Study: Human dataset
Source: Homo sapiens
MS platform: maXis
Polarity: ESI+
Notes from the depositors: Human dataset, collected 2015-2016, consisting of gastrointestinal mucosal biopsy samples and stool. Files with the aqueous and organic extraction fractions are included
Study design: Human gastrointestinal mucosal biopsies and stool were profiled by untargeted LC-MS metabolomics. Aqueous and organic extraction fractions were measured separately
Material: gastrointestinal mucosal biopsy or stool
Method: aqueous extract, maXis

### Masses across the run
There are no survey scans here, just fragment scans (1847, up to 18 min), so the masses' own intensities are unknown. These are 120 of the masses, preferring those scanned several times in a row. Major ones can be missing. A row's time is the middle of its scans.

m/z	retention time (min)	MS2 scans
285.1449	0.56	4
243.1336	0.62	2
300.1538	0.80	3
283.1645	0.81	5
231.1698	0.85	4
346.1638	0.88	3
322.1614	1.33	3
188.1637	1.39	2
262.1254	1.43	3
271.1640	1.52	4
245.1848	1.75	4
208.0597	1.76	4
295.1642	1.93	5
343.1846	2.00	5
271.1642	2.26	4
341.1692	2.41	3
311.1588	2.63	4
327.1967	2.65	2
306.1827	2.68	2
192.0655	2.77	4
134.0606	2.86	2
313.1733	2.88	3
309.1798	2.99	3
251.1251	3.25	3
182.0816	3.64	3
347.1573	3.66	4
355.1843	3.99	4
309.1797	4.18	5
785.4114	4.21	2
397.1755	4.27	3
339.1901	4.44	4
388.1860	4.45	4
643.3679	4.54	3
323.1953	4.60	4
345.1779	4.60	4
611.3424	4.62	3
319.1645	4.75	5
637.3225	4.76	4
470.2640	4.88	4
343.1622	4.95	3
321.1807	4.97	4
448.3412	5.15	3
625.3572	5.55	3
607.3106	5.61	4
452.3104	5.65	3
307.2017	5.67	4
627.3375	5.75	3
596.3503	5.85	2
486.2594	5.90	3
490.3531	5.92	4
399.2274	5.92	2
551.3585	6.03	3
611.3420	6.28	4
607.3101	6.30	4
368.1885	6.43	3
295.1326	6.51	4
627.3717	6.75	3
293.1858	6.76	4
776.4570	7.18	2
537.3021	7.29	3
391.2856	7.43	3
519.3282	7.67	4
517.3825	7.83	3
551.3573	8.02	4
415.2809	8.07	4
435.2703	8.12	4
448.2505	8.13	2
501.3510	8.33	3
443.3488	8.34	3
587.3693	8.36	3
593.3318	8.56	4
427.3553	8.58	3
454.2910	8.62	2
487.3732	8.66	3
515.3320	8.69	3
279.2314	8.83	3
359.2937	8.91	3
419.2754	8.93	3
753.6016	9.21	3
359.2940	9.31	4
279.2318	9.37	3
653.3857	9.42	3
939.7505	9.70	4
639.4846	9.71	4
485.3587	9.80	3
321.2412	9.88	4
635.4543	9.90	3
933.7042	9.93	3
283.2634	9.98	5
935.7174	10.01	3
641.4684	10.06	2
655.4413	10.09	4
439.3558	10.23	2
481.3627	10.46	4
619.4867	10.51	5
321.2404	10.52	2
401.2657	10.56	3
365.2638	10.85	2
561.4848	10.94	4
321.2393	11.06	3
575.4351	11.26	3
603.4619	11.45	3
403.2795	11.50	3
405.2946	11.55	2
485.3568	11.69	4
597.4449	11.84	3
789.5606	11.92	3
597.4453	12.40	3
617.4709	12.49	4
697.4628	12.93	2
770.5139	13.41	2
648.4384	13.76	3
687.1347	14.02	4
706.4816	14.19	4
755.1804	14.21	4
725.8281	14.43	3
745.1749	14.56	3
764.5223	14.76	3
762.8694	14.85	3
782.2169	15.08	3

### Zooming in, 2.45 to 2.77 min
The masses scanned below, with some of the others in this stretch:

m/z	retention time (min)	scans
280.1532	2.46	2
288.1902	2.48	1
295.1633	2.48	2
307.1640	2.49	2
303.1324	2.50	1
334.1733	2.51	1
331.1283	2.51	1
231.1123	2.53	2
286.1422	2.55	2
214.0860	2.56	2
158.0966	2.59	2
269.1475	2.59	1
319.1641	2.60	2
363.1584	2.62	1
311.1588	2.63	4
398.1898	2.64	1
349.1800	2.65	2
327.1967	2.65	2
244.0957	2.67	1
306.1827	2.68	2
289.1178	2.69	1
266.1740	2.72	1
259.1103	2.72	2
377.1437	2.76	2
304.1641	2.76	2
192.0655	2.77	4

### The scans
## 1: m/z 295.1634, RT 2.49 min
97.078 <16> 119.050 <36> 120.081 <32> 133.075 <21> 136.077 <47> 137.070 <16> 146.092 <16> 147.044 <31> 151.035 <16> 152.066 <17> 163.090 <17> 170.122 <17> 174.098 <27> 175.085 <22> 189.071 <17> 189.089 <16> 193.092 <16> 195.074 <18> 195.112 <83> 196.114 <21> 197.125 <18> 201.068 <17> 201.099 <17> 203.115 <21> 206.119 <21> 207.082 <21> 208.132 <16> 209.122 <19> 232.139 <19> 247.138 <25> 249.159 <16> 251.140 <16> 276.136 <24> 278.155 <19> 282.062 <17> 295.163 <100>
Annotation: Best ion formula, uncertain: C15H23N2O4+. A better scan would help confirm this.

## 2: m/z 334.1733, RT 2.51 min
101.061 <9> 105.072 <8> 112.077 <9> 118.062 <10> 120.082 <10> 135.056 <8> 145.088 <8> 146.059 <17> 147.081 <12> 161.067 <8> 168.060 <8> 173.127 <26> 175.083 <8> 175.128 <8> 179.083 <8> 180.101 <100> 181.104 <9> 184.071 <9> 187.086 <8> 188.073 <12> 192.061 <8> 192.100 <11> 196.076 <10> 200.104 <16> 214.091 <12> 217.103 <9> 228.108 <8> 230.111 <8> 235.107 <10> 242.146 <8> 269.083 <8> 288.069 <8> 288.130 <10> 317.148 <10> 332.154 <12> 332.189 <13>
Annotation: Precursor loses NH3 to 317.148. Fragments with one fitting formula: 112.077 C6H10NO+. Ranked ion formulas (unconfirmed): C15H25N3NaO4+, score 0.10.

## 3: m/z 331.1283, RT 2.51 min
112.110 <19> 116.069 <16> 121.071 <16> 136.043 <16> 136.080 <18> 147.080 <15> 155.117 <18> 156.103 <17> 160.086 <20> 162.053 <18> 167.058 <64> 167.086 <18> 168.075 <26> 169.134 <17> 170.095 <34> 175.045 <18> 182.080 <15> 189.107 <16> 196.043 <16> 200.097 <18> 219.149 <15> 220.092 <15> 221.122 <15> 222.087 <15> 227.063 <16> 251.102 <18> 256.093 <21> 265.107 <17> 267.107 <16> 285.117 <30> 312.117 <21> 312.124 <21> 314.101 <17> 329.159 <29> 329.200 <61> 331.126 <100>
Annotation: Precursor loses NH3 to 314.101. Fragments with one fitting formula: 169.134 C9H17N2O+.

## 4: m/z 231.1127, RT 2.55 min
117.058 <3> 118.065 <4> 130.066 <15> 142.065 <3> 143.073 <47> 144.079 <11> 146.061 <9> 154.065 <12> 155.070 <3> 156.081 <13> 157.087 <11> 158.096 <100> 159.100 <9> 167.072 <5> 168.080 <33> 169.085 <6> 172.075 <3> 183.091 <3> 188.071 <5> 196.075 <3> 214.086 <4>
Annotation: Neutral formula C13H14N2O2 ([M+H]+); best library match Tetrahydroharman-3-carboxylic acid, SMILES CC1NC(C(=O)O)Cc2c1[nH]c1ccccc21. Class: Harmala alkaloids.
Peak formulas, by exact mass: 214.086: C13H12NO2+ loss of NH3; 196.075: C13H10NO+ loss of H2O + NH3; 188.071: C11H10NO2+ loss of C2H5N; 168.080: C12H10N+ loss of CH5NO2; 158.096: C11H12N+ loss of C2H3NO2; 156.081: C11H10N+ loss of C2H5NO2; 154.065: C11H8N+ loss of C2H7NO2; 146.061: C9H8NO+ loss of C4H7NO; 143.073: C10H9N+•; 142.065: C10H8N+ loss of C3H7NO2; 130.066: C9H8N+ indolylmethyl (quinolinium); 118.065: C8H8N+

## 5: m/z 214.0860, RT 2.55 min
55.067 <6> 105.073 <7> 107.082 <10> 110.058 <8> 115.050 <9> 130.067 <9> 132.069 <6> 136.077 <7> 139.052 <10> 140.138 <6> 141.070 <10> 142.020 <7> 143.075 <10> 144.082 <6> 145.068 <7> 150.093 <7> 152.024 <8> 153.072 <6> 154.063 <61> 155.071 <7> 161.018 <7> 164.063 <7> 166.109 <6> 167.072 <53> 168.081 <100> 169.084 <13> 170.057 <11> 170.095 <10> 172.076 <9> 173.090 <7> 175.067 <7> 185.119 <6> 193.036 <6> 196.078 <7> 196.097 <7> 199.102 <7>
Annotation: Appears at about the same time as scan 4, and the two masses fit one molecule, C13H14N2O2, as [M+H]+ there and [M+H-NH3]+ here. That would make the ion C13H12NO2+.

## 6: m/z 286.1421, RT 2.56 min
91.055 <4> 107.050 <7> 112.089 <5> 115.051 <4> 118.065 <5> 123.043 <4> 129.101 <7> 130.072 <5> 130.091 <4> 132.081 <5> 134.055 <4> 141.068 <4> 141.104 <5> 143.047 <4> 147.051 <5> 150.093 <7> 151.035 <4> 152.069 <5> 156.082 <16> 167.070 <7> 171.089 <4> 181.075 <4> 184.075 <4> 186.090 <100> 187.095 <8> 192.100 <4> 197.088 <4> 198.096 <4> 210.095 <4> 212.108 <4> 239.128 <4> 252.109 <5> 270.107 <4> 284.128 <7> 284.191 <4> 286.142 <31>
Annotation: Best ion formula, uncertain: C17H20NO3+.
Peak formulas, by exact mass: 286.142: C17H20NO3+ (precursor); 186.090: C12H12NO+; 167.070: C9H11O3+; 156.082: C11H10N+; 150.093: C9H12NO+; 132.081: C9H10N+; 118.065: C8H8N+; 107.050: C7H7O+

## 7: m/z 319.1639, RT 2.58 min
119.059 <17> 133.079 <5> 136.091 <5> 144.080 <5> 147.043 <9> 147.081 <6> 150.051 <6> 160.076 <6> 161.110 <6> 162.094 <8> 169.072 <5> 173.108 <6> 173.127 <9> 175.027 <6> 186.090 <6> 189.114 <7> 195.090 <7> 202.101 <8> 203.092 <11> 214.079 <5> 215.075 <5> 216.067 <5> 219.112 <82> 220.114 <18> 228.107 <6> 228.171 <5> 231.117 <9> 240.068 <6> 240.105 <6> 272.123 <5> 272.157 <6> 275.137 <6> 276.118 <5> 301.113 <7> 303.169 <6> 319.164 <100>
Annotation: Likely formula C17H22N2O4 ([M+H]+, ion C17H23N2O4+). A better scan would help confirm this.
Peak formulas, by exact mass: 319.164: C17H23N2O4+ (precursor); 275.137: C15H19N2O3+ loss of C2H4O; 219.112: C12H15N2O2+; 216.067: C12H10NO3+; 189.114: C9H17O4+; 173.127: C8H17N2O2+; 173.108: C11H13N2+; 160.076: C10H10NO+; 147.081: C10H11O+; 144.080: C10H10N+; 119.059: C7H7N2+

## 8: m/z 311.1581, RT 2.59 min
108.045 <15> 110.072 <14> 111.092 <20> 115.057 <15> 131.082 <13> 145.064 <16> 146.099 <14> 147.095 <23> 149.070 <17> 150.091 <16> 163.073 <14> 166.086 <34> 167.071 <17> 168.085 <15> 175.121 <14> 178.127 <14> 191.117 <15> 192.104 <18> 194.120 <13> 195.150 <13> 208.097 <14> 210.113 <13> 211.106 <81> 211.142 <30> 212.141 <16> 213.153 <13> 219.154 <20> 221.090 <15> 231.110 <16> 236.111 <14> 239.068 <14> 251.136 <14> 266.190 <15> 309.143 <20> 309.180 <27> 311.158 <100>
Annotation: Best ion formula, uncertain: C15H23N2O5+. A better scan would help confirm this.

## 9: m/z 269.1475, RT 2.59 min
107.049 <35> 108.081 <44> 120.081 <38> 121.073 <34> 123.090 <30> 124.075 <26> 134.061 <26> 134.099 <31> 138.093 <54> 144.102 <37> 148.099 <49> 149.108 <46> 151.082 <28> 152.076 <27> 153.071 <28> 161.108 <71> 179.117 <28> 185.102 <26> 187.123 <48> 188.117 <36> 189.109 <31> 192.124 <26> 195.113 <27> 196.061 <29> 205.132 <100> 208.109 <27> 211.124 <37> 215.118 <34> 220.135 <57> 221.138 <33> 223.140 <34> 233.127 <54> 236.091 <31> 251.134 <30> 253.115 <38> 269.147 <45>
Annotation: Precursor loses 2 H2O to 233.127, 3 H2O to 215.118, CH2O2 + H2O to 205.132, C6H10O4 to 123.090. Fragments with one fitting formula: 108.081 C7H10N+.

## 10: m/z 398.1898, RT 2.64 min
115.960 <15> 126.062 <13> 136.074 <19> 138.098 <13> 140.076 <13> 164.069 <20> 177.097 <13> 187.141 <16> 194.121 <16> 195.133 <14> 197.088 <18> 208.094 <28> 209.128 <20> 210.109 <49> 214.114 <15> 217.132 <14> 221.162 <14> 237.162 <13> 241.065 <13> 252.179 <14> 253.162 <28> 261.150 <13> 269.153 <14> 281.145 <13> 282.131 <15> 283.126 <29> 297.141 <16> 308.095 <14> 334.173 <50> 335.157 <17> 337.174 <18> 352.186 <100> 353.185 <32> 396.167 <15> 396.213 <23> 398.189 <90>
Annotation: Precursor loses CH2O2 to 352.186, CH2O2 + H2O to 334.173.

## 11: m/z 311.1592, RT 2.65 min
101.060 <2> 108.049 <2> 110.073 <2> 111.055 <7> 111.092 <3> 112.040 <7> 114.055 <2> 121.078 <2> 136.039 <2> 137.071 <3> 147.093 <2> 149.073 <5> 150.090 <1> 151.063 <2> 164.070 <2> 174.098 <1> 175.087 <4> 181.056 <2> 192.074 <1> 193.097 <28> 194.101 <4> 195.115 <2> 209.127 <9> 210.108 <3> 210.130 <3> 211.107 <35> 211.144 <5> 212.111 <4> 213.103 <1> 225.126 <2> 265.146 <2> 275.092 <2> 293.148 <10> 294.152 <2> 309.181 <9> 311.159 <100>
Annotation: Best ion formula, uncertain: C15H23N2O5+.
Peak formulas, by exact mass: 311.159: C15H23N2O5+ (precursor); 293.148: C15H21N2O4+ loss of H2O; 213.103: C13H13N2O+; 211.144: C11H19N2O2+; 211.107: C10H15N2O3+; 209.127: C11H17N2O2+; 193.097: C10H13N2O2+; 175.087: C10H11N2O+; 164.070: C9H10NO2+; 137.071: C7H9N2O+; 136.039: C7H6NO2+; 114.055: C5H8NO2+; 112.040: C5H6NO2+; 111.092: C6H11N2+; 111.055: C5H7N2O+; 101.060: C5H9O2+

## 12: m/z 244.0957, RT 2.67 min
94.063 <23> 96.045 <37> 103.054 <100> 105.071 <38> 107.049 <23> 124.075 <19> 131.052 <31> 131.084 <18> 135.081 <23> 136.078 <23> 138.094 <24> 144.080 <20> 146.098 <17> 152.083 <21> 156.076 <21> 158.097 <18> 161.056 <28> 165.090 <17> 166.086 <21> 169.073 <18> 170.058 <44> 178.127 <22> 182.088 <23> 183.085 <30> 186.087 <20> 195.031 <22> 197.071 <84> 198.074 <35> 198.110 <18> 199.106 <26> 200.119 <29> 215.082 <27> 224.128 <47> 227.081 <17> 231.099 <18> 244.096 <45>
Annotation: Likely formula C14H13NO3 ([M+H]+, ion C14H14NO3+). Much of the strong signal is not assigned to this ion.

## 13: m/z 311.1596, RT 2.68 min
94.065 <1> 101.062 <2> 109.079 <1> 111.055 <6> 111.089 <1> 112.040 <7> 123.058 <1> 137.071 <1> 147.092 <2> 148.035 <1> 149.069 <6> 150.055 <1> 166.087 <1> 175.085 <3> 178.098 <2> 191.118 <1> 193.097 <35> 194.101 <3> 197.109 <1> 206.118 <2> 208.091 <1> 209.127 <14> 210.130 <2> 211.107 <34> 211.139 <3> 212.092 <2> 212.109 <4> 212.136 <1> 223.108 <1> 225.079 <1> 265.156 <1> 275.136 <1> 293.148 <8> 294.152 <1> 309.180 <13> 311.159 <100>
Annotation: Best ion formula, uncertain: C15H23N2O5+.
Peak formulas, by exact mass: 311.159: C15H23N2O5+ (precursor); 293.148: C15H21N2O4+ loss of H2O; 212.092: C10H14NO4+ loss of C5H9NO; 211.107: C10H15N2O3+; 209.127: C11H17N2O2+; 206.118: C12H16NO2+; 193.097: C10H13N2O2+; 147.092: C9H11N2+; 112.040: C5H6NO2+; 111.055: C5H7N2O+

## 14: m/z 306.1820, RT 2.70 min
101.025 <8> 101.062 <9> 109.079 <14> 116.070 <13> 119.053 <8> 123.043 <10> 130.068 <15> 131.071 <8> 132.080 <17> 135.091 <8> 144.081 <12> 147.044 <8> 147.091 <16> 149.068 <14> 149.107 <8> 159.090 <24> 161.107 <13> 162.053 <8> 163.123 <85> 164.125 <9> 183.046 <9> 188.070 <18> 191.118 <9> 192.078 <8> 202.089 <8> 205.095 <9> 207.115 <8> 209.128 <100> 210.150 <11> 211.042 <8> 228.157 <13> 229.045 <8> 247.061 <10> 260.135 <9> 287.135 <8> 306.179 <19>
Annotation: Fragments with one fitting formula: 163.123 C10H15N2+, 161.107 C10H13N2+, 144.081 C10H10N+, 132.080 C9H10N+, 116.070 C5H10NO2+. Ranked ion formulas (unconfirmed): C16H24N3O3+, score 0.45.

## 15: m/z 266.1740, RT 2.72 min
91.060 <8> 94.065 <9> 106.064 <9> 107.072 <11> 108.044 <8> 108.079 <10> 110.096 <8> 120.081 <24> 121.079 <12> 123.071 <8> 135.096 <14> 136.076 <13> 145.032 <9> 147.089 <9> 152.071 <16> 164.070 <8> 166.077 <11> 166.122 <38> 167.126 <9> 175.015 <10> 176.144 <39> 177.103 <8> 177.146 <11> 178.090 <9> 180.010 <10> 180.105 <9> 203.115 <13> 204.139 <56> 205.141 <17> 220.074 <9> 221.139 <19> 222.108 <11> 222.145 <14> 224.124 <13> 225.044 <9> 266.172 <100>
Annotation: Ranked ion formulas (unconfirmed): C15H24NO3+, score 0.67. The first would be C15H23NO3 as [M+H]+. Under C15H24NO3+: fragments: 204.139 C13H18NO+, 176.144 C12H18N+, 166.122 C10H16NO+, 164.070 C9H10NO2+, 152.071 C8H10NO2+, 136.076 C8H10NO+, 120.081 C8H10N+, 110.096 C7H12N+, 108.044 C6H6NO+, 94.065 C6H8N+.

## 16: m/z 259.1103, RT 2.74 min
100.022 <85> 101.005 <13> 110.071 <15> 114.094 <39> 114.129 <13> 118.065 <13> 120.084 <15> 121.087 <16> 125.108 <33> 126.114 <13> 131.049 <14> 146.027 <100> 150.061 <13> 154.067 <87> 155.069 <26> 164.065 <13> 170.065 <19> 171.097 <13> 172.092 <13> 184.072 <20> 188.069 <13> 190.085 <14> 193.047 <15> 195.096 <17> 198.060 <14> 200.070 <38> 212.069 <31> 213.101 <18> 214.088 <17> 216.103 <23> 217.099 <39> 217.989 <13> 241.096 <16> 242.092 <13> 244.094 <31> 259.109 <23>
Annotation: Best ion formula, uncertain: C11H19N2O3S+. A better scan would help confirm this.

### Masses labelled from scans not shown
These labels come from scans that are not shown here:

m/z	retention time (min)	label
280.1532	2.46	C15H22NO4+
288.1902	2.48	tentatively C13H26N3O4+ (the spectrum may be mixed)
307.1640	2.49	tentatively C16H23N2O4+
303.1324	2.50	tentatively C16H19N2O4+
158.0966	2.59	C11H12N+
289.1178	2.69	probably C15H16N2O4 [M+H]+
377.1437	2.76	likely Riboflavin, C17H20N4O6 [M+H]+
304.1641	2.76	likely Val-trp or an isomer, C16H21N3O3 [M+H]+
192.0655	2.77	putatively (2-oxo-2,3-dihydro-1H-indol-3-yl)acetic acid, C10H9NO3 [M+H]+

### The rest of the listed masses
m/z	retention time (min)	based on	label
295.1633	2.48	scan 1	tentatively C15H23N2O4+
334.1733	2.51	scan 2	not assigned
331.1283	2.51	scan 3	not assigned
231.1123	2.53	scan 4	putatively Tetrahydroharman-3-carboxylic acid, C13H14N2O2 [M+H]+
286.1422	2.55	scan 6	tentatively C17H20NO3+
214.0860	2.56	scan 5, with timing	probably [M+H-NH3]+ of the molecule that gives 231.1123 (putatively Tetrahydroharman-3-carboxylic acid)
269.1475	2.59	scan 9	not assigned
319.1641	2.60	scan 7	probably C17H22N2O4 [M+H]+
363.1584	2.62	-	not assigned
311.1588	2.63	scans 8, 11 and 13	tentatively C15H23N2O5+
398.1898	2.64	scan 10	not assigned
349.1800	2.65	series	probably an ethoxylated polymer, one of a series with steps of C2H4O
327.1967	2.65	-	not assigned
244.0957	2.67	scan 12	probably C14H13NO3 [M+H]+ (the spectrum may be mixed)
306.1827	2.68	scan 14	not assigned
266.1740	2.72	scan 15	not assigned
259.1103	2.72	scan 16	tentatively C11H19N2O3S+

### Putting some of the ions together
- At 2.53 min, 2 masses probably come from one molecule, putatively Tetrahydroharman-3-carboxylic acid (C13H14N2O2): 231.1123 [M+H]+ and 214.0860 [M+H-NH3]+.